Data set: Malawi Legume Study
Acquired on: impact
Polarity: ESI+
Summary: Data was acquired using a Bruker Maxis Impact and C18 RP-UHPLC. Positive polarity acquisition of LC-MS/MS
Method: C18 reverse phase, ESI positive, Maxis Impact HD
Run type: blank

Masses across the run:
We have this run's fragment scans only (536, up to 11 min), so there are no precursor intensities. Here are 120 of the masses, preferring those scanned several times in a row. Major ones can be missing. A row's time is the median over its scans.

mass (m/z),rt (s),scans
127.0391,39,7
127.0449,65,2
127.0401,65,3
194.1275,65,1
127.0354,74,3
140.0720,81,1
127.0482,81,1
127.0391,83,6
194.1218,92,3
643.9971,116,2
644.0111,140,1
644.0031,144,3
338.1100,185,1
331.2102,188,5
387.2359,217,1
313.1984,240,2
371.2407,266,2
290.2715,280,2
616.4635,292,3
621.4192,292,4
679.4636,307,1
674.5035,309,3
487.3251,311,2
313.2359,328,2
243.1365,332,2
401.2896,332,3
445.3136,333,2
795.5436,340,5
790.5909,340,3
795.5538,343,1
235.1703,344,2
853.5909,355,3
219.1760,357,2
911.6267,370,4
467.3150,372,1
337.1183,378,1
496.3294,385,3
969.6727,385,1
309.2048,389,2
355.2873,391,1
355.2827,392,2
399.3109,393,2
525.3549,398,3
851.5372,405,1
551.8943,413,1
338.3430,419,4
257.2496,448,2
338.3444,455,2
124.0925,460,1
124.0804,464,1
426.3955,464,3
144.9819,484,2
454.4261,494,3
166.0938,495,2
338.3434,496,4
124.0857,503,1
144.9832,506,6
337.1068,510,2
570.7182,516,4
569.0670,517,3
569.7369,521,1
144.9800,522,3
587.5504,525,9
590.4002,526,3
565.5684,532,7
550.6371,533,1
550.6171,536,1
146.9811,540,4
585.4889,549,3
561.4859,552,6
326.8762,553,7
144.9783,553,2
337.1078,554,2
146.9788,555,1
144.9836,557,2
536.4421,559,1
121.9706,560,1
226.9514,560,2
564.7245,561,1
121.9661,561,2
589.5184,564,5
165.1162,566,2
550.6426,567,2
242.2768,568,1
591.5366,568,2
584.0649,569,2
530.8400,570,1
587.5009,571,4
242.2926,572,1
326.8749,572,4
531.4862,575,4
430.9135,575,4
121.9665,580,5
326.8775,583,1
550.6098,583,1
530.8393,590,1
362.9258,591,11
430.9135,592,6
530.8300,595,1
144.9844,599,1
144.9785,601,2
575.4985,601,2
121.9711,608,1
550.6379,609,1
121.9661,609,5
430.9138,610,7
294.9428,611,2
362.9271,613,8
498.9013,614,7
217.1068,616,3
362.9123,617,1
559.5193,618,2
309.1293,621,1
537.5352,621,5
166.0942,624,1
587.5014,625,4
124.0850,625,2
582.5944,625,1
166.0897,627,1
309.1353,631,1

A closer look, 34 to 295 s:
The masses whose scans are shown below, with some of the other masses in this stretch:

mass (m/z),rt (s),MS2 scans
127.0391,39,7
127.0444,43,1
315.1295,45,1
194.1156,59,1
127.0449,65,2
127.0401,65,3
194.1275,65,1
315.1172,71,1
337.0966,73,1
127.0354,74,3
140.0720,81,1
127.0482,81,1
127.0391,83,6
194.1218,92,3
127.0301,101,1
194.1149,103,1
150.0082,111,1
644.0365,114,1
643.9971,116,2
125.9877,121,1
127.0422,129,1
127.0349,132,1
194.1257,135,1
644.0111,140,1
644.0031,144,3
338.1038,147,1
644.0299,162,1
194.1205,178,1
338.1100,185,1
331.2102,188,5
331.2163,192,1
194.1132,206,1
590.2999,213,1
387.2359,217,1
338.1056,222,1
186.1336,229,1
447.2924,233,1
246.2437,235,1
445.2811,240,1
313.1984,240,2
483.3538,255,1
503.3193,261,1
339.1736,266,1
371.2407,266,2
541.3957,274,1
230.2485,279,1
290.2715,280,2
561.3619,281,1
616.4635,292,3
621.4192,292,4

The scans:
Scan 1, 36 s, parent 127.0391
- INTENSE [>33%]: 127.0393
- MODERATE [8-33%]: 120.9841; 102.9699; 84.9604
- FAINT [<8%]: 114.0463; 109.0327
Ion formula probably C6H7O3+.

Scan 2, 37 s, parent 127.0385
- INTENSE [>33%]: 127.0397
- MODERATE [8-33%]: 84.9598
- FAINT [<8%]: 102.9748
Ion formula probably C6H7O3+. A better scan would help confirm this.

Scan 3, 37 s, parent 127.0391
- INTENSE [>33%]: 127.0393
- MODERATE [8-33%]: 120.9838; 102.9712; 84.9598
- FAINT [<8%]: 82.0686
Ion formula probably C6H7O3+. A better scan would help confirm this.

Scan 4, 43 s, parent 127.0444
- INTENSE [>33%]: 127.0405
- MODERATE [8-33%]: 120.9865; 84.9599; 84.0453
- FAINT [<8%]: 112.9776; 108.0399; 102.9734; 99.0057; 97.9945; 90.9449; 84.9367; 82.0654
By mass alone: 82.0654 C5H8N+. No formula scored well. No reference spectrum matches.

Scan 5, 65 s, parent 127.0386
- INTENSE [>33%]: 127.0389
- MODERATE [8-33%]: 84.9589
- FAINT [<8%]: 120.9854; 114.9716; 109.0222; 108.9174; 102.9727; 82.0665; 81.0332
Ion formula probably C6H7O3+.

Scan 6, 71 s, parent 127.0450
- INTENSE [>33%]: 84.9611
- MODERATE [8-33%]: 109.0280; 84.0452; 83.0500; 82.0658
By mass alone: 82.0658 C5H8N+. No formula scored well. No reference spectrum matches.

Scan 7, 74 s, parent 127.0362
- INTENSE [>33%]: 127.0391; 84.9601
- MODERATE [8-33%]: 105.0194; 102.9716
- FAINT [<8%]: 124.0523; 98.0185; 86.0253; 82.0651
Likely inorganic or metal-containing ion.

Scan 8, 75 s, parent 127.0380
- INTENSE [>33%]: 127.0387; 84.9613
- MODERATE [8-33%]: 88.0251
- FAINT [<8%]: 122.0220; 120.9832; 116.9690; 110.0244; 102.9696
Likely inorganic or metal-containing ion.

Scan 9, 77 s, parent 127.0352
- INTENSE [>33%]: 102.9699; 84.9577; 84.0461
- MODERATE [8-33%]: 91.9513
Likely inorganic or metal-containing ion. A better scan would help confirm this.

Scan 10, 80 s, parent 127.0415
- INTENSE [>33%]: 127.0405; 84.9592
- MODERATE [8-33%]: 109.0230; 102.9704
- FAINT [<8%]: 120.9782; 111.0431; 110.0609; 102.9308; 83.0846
No formula scored well. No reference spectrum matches.

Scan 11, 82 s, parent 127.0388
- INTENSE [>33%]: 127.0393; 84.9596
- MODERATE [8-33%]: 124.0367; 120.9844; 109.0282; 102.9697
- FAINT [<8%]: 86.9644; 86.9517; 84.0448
Ion formula probably C6H7O3+.

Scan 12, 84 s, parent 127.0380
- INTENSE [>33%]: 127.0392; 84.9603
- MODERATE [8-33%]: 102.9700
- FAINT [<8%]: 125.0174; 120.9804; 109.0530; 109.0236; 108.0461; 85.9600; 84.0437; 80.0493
Likely inorganic or metal-containing ion.

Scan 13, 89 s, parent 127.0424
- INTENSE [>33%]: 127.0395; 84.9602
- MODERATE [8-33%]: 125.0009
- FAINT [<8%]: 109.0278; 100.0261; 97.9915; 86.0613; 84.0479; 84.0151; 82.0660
No formula scored well. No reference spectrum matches.

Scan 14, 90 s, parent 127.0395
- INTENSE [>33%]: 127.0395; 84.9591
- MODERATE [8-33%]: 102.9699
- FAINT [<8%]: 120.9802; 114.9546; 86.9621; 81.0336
Ion formula probably C6H7O3+. A better scan would help confirm this.

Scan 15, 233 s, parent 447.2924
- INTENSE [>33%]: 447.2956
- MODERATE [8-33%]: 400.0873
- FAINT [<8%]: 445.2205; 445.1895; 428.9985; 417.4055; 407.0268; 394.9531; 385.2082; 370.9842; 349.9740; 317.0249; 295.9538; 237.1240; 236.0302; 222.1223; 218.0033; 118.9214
Ion formula probably C21H44NaO8+. This ion alone may not settle the call.

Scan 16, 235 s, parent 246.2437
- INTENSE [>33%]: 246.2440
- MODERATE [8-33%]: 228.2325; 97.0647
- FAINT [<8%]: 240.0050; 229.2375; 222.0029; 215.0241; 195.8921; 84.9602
Ion formula probably C14H32NO2+.

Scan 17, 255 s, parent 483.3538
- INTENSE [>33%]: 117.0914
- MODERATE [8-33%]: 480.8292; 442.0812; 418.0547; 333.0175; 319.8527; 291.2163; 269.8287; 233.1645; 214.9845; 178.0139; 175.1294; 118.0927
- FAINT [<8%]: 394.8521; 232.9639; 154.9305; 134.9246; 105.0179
Likely PPG (8), CC(O)COC(C)COC(C)COC(C)COC(C)COC(C)COC(C)COC(C)CO (C24H50O9, [M+H]+). Class: Organooxygen compounds.
Ranked candidates for C24H50O9 [M+H]+: 80% PPG (8), CC(O)COC(C)COC(C)COC(C)COC(C)COC(C)COC(C)COC(C)CO; 4% CC(O)COC(C)COC(C)COC(C)COCC(C)OCC(C)OCC(C)OCC(C)O; 16% something else
Peak assignments: 105.0179 C3H5O4+; 117.0914 C6H13O2+; 291.2163 C15H31O5+

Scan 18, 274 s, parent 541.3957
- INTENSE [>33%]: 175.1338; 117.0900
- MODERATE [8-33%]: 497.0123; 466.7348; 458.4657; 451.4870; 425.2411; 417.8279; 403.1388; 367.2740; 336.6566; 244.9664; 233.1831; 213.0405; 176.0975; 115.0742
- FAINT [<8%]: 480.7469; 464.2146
Likely PPG (9), CC(O)COC(C)COC(C)COC(C)COC(C)COC(C)COC(C)COC(C)COC(C)CO (C27H56O10, [M+H]+).
Ranked candidates for C27H56O10 [M+H]+: 85% PPG (9), CC(O)COC(C)COC(C)COC(C)COC(C)COC(C)COC(C)COC(C)COC(C)CO; 15% something else
Peak assignments: 115.0742 C6H11O2+; 117.0900 C6H13O2+; 175.1338 C9H19O3+

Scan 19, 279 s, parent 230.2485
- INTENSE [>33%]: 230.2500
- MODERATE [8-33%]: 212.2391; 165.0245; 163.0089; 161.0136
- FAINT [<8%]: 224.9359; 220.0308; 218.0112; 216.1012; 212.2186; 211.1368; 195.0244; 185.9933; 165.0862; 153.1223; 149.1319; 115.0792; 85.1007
Ion formula probably C14H32NO+.

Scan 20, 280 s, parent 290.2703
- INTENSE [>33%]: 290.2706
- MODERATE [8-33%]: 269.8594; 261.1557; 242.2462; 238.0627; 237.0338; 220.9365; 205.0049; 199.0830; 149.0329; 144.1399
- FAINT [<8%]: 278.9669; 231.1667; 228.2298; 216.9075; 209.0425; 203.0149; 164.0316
Ion formula probably C16H36NO3+. A better scan would help confirm this.

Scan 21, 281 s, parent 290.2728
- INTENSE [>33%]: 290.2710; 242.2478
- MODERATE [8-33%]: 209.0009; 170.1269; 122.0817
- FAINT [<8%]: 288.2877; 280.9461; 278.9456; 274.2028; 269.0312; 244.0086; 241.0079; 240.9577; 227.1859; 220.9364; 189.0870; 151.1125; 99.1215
No formula scored well. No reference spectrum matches.

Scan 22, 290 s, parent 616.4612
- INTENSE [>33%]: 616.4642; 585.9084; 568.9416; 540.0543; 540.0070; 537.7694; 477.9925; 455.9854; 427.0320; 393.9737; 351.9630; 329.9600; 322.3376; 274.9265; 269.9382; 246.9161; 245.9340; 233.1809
Ion formula probably C30H66NO11+. A better scan would help confirm this. Much of the strong signal is not assigned to this ion.

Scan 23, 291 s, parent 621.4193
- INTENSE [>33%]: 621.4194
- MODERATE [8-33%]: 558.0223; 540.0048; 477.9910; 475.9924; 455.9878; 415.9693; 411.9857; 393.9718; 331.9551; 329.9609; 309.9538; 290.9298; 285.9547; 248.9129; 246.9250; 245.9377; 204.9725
Composition C30H62NaO11+; not identified further. This ion alone may not settle the call. Much of the strong signal is not assigned to this ion.

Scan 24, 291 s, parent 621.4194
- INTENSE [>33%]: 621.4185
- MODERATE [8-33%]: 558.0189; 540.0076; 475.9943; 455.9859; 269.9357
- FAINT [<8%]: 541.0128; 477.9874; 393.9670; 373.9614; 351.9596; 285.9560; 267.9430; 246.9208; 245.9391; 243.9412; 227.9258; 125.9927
Composition C30H62NaO11+; not identified further. This ion alone may not settle the call.

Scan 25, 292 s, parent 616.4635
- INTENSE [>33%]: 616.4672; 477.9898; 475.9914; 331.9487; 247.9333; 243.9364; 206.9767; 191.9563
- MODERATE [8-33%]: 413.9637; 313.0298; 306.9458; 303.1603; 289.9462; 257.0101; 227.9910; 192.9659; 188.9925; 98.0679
Composition C30H66NO11+; not identified further. A better scan would help confirm this. Much of the strong signal is not assigned to this ion.

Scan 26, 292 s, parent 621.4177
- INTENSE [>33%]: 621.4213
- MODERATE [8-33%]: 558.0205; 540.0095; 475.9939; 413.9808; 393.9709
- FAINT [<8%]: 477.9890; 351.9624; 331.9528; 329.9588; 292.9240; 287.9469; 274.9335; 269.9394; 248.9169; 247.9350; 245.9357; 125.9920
Composition C30H62NaO11+; not identified further. This ion alone may not settle the call.

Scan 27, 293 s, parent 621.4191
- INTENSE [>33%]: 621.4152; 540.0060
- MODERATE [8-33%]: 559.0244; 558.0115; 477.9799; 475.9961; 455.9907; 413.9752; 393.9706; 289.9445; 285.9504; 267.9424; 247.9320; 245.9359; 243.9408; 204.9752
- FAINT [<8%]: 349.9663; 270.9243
Composition C30H62NaO11+; not identified further. This ion alone may not settle the call. Much of the strong signal is not assigned to this ion.

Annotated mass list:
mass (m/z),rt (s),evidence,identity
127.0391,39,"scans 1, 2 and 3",tentatively C6H7O3+
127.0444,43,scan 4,not assigned
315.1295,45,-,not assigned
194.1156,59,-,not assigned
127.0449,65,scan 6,not assigned
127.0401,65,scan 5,tentatively C6H7O3+
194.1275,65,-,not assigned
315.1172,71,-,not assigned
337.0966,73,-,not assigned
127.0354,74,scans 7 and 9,probably an inorganic or metal-containing ion
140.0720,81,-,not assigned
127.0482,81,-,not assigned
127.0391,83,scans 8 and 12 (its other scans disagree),probably an inorganic or metal-containing ion
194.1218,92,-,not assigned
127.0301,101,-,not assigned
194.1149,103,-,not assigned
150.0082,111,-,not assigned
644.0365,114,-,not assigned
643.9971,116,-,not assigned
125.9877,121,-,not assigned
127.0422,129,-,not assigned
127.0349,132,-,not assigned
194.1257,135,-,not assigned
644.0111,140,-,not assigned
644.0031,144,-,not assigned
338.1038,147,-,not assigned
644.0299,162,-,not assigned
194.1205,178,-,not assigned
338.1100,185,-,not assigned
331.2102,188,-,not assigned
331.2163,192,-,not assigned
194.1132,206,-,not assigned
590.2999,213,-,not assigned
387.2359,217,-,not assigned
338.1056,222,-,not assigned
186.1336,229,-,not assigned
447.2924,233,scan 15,tentatively C21H44NaO8+
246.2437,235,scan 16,tentatively C14H32NO2+
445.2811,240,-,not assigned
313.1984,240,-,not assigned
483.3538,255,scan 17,"likely PPG (8), C24H50O9 [M+H]+, usually a lab contaminant"
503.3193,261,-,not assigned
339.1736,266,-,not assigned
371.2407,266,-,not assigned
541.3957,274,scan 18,"likely PPG (9), C27H56O10 [M+H]+, usually a lab contaminant"
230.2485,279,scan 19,tentatively C14H32NO+
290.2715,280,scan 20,tentatively C16H36NO3+
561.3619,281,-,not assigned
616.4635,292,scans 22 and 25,tentatively C30H66NO11+ (the spectrum may be mixed)
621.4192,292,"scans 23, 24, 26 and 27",probably C30H62NaO11+ (the spectrum may be mixed)